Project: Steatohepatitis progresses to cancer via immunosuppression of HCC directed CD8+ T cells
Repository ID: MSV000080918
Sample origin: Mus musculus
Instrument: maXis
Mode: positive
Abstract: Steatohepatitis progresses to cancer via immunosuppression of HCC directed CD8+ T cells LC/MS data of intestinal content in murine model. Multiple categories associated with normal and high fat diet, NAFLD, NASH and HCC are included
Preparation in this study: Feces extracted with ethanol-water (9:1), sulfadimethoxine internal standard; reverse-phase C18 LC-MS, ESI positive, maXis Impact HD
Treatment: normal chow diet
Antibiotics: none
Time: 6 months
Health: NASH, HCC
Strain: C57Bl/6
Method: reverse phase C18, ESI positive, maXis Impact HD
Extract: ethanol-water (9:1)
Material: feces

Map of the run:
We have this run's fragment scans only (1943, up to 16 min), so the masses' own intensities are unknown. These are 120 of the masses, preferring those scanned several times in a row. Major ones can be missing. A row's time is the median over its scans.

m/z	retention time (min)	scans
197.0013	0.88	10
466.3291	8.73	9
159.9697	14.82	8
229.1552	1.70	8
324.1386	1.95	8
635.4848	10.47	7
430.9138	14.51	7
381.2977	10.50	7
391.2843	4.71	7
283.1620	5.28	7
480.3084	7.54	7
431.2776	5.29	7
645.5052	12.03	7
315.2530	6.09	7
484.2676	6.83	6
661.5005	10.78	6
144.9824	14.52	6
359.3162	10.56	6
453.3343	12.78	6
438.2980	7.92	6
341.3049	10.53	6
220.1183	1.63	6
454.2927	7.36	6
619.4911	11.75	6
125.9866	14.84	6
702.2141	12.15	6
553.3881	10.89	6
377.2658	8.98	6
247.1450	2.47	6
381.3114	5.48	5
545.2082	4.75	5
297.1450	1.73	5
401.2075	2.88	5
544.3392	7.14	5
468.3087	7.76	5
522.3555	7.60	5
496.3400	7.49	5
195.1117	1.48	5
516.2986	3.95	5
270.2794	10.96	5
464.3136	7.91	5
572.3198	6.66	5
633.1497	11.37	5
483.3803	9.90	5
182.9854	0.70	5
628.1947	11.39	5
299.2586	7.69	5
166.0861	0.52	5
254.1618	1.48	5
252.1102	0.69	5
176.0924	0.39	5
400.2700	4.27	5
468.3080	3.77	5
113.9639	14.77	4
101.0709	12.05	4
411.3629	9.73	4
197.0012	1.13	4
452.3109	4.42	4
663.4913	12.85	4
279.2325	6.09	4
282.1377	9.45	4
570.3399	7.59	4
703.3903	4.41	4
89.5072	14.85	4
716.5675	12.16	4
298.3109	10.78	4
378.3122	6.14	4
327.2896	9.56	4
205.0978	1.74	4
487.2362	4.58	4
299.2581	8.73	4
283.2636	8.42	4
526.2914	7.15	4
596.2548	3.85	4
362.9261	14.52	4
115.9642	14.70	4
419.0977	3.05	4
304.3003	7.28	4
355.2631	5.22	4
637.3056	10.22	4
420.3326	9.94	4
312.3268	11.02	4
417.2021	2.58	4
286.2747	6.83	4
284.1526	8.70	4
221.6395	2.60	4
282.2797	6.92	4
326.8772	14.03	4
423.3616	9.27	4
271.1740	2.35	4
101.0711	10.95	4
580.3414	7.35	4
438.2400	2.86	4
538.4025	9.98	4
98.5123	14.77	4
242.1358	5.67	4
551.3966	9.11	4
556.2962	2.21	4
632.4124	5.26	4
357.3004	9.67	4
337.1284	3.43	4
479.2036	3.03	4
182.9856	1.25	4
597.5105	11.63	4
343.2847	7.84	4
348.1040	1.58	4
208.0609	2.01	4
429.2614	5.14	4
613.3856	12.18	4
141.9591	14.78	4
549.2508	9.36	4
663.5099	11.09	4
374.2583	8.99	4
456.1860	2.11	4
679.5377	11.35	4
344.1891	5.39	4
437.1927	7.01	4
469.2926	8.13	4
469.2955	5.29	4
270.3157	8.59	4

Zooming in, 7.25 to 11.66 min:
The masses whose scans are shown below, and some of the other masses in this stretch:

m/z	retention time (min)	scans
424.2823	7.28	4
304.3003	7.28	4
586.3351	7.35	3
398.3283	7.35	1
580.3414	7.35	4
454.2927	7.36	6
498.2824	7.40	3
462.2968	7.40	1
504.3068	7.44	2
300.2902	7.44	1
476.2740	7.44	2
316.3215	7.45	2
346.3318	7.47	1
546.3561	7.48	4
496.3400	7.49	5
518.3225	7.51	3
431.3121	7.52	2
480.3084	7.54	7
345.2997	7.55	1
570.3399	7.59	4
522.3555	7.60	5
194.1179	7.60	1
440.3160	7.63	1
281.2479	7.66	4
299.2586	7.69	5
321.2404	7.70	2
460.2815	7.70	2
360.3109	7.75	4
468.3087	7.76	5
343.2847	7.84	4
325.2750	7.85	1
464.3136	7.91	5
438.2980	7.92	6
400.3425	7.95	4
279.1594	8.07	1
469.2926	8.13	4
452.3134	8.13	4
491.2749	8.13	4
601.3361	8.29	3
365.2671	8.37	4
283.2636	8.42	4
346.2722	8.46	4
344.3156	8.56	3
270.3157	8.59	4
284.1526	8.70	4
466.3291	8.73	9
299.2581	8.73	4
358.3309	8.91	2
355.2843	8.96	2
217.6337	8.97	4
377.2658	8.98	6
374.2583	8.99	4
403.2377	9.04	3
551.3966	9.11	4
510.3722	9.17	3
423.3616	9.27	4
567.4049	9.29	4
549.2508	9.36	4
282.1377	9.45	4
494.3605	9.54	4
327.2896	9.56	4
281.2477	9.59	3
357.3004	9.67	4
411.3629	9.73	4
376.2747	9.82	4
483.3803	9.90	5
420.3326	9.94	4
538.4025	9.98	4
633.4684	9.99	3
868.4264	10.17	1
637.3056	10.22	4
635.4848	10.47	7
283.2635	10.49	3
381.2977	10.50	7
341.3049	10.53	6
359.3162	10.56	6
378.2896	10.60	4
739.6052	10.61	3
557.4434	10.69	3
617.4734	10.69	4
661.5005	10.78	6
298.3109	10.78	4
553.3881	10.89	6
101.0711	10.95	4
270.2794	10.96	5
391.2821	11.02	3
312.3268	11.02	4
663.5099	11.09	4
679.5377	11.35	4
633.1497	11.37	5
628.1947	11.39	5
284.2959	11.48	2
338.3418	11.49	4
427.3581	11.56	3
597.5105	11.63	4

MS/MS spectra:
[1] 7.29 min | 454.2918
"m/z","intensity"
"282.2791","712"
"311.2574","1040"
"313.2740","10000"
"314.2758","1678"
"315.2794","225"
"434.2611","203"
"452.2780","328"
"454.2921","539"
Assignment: LPE 16:0, C21H44NO7P, [M+H]+; lysophosphatidylethanolamine by its class-specific fragments.

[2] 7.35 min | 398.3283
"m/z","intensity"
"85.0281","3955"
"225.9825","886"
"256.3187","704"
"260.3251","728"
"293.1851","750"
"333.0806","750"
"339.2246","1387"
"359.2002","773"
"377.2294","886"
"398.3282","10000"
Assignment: Ion formula C23H44NO4+; adduct and structure open. This scan alone may not settle the call.

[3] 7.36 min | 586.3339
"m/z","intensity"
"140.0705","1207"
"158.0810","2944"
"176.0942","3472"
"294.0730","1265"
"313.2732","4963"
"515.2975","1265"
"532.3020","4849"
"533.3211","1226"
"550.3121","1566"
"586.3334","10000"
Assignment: C26H53NO11P+; most likely C26H52NO11P as [M+H]+. No structure assigned. This scan alone may not settle the call. Estimated probability 0.74.

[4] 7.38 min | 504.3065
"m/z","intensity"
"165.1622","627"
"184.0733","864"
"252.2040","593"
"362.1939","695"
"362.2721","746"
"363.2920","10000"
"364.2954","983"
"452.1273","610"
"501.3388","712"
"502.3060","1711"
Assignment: Peaks explained: 363.2920 C23H39O3+, 184.0733 C5H15NO4P+. Tentative composition C25H47NO7P+. Estimated probability 0.75. Likely class: Glycerophospholipids.

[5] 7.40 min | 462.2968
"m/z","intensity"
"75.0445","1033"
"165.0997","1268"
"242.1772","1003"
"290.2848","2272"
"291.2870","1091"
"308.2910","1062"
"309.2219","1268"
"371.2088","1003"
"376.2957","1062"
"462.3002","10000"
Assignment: Tentative composition C23H45NO6P+. This scan alone may not settle the call.

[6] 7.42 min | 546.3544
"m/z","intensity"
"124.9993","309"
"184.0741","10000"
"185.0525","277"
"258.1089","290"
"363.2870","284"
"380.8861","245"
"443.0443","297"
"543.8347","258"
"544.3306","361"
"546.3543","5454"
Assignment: C28H53NO7P+; most likely C28H52NO7P as [M+H]+. No structure assigned. Estimated probability 0.90. Likely class: Glycerophospholipids.

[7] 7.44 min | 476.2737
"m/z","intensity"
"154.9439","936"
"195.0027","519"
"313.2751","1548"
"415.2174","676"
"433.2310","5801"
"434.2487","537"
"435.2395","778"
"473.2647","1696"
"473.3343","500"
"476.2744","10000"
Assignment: Appears at about the same time as scan 1, and together they fit one molecule, C21H44NO7P, as [M+H]+ there and [M+Na]+ here. Fragments: 433.2310 C19H39NaO7P+, 415.2174 C19H37NaO6P+, 313.2751 C19H37O3+. A weak lead: LPE 16:0, C21H44NO7P, [M+Na]+. Estimated probability 0.54.

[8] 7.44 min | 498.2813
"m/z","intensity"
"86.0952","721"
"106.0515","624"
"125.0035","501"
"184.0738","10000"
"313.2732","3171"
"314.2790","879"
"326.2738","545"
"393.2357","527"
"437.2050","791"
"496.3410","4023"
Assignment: Fragments: 313.2732 C19H37O3+, 106.0515 C3H8NO3+, 86.0952 C5H12N+. A weak lead: LPS 16:0, C22H44NO9P, [M+H]+. Estimated probability 0.65.

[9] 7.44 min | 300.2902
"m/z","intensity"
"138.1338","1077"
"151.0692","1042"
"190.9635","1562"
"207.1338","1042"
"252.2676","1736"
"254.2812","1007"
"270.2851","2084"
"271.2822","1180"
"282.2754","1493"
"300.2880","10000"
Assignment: Tentative composition C18H38NO2+.

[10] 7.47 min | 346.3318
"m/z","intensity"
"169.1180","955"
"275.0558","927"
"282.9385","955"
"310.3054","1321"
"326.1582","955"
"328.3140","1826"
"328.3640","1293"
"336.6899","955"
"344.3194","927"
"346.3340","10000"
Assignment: Tentative composition C20H44NO3+. This scan alone may not settle the call.

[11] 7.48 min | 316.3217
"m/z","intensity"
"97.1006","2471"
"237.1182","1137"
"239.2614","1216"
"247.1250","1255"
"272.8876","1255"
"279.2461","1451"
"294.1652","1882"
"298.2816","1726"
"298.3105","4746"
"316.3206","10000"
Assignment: Assigned ions: 298.3105 C19H40NO+, 97.1006 C7H13+. Tentative composition C19H42NO2+.

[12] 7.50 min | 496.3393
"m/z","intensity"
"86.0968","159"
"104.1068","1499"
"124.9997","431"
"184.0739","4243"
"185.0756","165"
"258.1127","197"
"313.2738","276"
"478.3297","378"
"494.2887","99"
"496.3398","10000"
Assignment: Fragment formulas: 478.3297 C24H49NO6P+, 313.2738 C19H37O3+, 124.9997 C2H6O4P+, 104.1068 C5H14NO+. Lipid: LPC 16:0 (C24H50NO7P, [M+H]+). Branching and the place of the chain on the backbone are not determined.

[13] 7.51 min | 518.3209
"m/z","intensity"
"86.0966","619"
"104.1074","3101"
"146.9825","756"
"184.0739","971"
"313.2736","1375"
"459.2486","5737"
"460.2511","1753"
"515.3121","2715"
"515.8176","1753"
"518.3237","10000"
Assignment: Elutes with scan 12, and together they fit one molecule, C24H50NO7P, as [M+H]+ there and [M+Na]+ here. A weak lead: LPC 16:0, C24H50NO7P, [M+Na]+. Estimated probability 0.64.

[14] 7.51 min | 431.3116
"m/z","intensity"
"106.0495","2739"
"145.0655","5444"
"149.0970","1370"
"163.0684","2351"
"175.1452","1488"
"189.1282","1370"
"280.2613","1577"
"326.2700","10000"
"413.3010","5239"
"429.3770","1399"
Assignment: Assigned ions: 413.3010 C22H41N2O5+, 326.2700 C19H36NO3+, 280.2613 C18H34NO+, 175.1452 C8H19N2O2+, 145.0655 C10H9O+, 106.0495 C3H8NO3+. Tentative composition C22H43N2O6+. Estimated probability 0.59.

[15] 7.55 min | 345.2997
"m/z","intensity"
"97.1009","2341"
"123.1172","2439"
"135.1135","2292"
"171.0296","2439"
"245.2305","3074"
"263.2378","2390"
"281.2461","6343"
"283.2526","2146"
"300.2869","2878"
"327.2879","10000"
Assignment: Fragment formulas: 327.2879 C20H39O3+, 281.2461 C18H33O2+. Tentative composition C20H41O4+. Much of the strong signal is not assigned to this ion.

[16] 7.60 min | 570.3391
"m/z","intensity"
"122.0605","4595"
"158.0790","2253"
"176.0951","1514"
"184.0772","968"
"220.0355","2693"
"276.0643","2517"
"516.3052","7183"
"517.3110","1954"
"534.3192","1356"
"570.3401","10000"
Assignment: Losses from the precursor: 2 H2O to 534.3192, 3 H2O to 516.3052.

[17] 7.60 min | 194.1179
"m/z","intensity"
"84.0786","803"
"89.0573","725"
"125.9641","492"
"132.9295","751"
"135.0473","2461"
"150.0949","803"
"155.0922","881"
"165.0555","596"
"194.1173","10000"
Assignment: Tentative composition C11H16NO2+.

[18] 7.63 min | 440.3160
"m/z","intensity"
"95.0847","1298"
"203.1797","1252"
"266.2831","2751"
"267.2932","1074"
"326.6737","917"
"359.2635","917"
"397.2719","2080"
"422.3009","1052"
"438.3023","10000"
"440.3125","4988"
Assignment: Tentative composition C28H42NO3+.

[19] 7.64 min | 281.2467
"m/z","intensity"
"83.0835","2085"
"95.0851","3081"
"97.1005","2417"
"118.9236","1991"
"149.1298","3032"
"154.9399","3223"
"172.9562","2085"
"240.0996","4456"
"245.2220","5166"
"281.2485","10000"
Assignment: Fragment formulas: 97.1005 C7H13+, 95.0851 C7H11+. Tentative composition C18H33O2+. Much of the strong signal is not assigned to this ion.

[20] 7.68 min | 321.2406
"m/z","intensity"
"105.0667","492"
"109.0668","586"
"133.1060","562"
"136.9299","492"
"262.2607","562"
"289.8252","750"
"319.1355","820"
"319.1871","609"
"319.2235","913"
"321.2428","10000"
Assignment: Ion formula C20H33O3+; adduct and structure open. This scan alone may not settle the call.

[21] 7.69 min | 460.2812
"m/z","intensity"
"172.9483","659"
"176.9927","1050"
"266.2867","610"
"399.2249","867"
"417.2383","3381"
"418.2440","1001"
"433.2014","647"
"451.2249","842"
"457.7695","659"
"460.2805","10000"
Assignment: Ion formula C21H44NNaO6P+; adduct and structure open. This scan alone may not settle the call.

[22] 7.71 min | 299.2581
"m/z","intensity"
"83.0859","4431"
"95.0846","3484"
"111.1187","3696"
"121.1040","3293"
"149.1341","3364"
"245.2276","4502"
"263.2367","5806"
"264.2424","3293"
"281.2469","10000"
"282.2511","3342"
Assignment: Fragments: 281.2469 C18H33O2+, 263.2367 C18H31O+, 245.2276 C18H29+, 83.0859 C6H11+. Ion formula C18H35O3+; adduct and structure open. Estimated probability 1.00.

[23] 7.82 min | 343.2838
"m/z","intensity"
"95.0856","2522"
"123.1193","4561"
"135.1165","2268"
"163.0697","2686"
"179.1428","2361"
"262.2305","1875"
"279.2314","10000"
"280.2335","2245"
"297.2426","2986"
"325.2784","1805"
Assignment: Ion formula C20H39O4+; adduct and structure open. Estimated probability 0.90.

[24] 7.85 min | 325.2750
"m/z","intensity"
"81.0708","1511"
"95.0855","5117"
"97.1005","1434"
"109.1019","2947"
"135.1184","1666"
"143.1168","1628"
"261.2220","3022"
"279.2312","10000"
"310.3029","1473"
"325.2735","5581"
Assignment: Assigned product ions: 279.2312 C18H31O2+, 261.2220 C18H29O+, 135.1184 C10H15+, 109.1019 C8H13+, 95.0855 C7H11+, 81.0708 C6H9+. Tentative composition C20H37O3+. Estimated probability 0.83. Likely class: Fatty Acyls.

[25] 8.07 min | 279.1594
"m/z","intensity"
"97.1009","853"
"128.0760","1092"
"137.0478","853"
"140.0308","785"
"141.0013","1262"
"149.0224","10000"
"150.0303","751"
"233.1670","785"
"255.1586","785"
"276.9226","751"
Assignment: C16H23O4+; most likely C16H22O4 as [M+H]+. No structure assigned. Estimated probability 0.93. Likely class: Benzene and substituted derivatives.
Structure candidates for C16H22O4 [M+H]+, most likely first:
  Dibutyl phthalate, CCCCOC(=O)c1ccccc1C(=O)OCCCC, p=18%
  Diisobutyl phthalate, CC(C)COC(=O)c1ccccc1C(=O)OCC(C)C, p=4%
  Octyl hydrogen phthalate, CCCCCCCCOC(=O)c1ccccc1C(=O)O, p=3%
  something else, p=75%

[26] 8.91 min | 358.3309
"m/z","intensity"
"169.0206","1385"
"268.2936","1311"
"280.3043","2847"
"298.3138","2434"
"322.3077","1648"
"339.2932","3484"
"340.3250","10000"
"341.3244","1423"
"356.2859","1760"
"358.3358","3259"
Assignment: Tentative composition C21H44NO3+. Much of the strong signal is not assigned to this ion.

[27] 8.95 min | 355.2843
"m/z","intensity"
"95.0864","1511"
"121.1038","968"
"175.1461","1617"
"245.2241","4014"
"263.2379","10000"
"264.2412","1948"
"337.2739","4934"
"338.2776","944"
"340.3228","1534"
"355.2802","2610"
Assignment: C21H39O4+; most likely C21H38O4 as [M+H]+. No structure assigned. Estimated probability 0.95.

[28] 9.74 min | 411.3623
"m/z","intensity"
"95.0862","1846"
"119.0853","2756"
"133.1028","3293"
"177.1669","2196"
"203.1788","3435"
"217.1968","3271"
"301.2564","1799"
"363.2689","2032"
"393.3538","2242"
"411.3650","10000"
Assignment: Ion formula C29H47O+; adduct and structure open. Estimated probability 0.94.

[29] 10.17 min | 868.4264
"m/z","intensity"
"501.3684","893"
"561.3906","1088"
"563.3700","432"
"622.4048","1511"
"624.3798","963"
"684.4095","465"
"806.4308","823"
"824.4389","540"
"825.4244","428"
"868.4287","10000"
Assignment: Losses from the precursor: HNCO to 825.4244, CO2 to 824.4389.

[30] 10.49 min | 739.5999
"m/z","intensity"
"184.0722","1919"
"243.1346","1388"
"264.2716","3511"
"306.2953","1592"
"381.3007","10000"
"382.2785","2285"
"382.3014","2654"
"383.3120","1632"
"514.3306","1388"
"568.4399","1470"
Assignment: Tentative composition C42H84NaO8+. This scan alone may not settle the call. Estimated probability 0.90.

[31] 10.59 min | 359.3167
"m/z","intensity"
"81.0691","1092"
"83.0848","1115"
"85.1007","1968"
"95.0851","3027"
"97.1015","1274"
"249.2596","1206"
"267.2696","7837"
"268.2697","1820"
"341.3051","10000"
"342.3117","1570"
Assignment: Peaks explained: 341.3051 C21H41O3+, 267.2696 C18H35O+, 249.2596 C18H33+, 97.1015 C7H13+, 95.0851 C7H11+, 85.1007 C6H13+. Ion formula C21H43O4+; adduct and structure open. Estimated probability 1.00. Likely class: Glycerolipids.

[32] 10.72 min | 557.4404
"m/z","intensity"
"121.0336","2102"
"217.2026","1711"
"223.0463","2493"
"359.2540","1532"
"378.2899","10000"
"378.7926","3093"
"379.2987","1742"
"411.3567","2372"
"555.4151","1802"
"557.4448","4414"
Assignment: No confident match or formula.

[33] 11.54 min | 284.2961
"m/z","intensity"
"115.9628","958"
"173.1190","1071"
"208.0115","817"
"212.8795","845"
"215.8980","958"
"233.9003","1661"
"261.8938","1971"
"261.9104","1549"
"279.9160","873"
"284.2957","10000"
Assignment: Tentative composition C18H38NO+. This scan alone may not settle the call.

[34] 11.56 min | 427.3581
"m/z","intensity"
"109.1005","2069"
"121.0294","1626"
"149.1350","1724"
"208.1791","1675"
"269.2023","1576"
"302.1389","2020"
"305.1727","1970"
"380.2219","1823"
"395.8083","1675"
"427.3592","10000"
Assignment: Tentative composition C29H47O2+. Much of the strong signal is not assigned to this ion.

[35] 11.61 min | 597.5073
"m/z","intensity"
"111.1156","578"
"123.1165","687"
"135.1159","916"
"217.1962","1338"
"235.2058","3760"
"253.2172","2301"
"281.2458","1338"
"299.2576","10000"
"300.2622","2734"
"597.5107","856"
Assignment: Tentative composition C36H69O6+. Estimated probability 0.81.

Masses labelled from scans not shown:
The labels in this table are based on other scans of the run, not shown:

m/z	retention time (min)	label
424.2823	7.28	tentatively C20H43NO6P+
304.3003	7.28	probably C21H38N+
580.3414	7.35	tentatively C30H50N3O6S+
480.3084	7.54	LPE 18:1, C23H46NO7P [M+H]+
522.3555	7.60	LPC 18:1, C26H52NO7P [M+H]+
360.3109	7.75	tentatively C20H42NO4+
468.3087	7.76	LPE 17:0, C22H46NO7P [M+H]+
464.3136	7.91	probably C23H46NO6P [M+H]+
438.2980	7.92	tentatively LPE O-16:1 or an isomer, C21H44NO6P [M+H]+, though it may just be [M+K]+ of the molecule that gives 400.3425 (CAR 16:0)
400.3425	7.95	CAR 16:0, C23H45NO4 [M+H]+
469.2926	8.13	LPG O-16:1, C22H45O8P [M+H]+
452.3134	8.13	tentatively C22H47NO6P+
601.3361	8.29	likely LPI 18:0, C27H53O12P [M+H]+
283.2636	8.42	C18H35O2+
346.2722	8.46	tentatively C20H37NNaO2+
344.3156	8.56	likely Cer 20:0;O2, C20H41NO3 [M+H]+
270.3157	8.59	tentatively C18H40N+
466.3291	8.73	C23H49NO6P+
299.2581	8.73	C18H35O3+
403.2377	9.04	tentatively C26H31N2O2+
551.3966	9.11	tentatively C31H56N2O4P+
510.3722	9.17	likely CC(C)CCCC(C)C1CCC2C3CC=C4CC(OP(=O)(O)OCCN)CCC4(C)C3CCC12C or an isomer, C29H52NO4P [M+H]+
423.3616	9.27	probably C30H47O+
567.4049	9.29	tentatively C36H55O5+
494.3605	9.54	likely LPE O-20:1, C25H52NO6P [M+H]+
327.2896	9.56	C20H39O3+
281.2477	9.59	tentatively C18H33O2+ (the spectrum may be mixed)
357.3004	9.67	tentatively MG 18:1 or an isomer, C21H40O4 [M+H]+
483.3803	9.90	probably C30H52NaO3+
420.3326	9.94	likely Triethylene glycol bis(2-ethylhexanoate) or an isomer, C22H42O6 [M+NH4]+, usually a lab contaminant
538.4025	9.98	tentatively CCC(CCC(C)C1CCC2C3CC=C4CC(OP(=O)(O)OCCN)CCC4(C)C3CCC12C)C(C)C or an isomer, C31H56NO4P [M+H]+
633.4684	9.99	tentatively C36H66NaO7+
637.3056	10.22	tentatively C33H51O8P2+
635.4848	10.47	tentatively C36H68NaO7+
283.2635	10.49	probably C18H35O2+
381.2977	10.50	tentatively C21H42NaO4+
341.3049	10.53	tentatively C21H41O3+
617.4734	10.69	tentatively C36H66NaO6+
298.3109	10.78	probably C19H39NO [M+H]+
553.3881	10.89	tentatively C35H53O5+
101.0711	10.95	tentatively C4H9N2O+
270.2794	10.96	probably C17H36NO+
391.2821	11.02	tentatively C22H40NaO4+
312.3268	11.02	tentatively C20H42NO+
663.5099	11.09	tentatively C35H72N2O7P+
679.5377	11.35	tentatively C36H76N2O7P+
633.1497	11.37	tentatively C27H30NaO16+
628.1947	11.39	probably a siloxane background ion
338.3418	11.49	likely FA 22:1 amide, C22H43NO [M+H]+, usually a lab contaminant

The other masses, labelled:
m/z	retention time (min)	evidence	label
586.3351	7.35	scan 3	probably C26H52NO11P [M+H]+
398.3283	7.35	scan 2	probably C23H44NO4+
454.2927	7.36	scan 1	LPE 16:0, C21H44NO7P [M+H]+
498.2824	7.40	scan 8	tentatively LPS 16:0, C22H44NO9P [M+H]+
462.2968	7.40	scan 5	tentatively C23H45NO6P+
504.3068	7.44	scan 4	tentatively C25H47NO7P+
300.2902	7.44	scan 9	tentatively C18H38NO2+
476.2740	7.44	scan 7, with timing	probably [M+Na]+ of the molecule that gives 454.2927 (LPE 16:0)
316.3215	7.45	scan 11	tentatively C19H42NO2+
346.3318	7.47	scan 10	tentatively C20H44NO3+
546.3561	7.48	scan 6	probably C28H52NO7P [M+H]+
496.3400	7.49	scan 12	LPC 16:0, C24H50NO7P [M+H]+
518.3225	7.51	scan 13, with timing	probably [M+Na]+ of the molecule that gives 496.3400 (LPC 16:0)
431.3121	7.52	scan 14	tentatively C22H43N2O6+
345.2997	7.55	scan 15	tentatively C20H41O4+ (the spectrum may be mixed)
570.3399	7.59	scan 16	unassigned
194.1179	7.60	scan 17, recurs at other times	tentatively C11H16NO2+ (perhaps background, or a peak's tail)
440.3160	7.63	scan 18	tentatively C28H42NO3+
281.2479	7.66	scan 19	tentatively C18H33O2+ (the spectrum may be mixed)
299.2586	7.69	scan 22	C18H35O3+
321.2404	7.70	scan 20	probably C20H33O3+
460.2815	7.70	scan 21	probably C21H44NNaO6P+
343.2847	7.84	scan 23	C20H39O4+
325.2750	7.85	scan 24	tentatively C20H37O3+
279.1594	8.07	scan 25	probably C16H22O4 [M+H]+
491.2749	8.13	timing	probably [M+Na]+ of the molecule that gives 469.2926 (LPG O-16:1)
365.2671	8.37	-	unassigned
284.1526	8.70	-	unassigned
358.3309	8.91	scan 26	tentatively C21H44NO3+ (the spectrum may be mixed)
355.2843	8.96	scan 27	probably C21H38O4 [M+H]+
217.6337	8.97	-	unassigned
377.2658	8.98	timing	probably [M+Na]+ of the molecule that gives 355.2843 (C21H38O4)
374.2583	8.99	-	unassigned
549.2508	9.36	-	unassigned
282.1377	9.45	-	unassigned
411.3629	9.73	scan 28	C29H47O+
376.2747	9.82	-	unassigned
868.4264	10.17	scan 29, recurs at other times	unassigned (perhaps background, or a peak's tail)
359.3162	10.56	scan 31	C21H43O4+
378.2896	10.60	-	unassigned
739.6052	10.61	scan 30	tentatively C42H84NaO8+
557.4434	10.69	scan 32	unassigned
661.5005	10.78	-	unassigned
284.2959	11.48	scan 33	tentatively C18H38NO+
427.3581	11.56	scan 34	tentatively C29H47O2+ (the spectrum may be mixed)
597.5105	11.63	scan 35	tentatively C36H69O6+

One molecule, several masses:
- At 7.36 min, 2 masses probably come from one molecule, LPE 16:0 (C21H44NO7P): 454.2927 [M+H]+ and 476.2740 [M+Na]+.
- At 7.49 min, 2 masses probably come from one molecule, LPC 16:0 (C24H50NO7P): 496.3400 [M+H]+ and 518.3225 [M+Na]+.
- At 8.13 min, 2 masses probably come from one molecule, LPG O-16:1 (C22H45O8P): 469.2926 [M+H]+ and 491.2749 [M+Na]+.
- At 8.96 min, 2 masses probably come from one molecule, C21H38O4: 355.2843 [M+H]+ and 377.2658 [M+Na]+.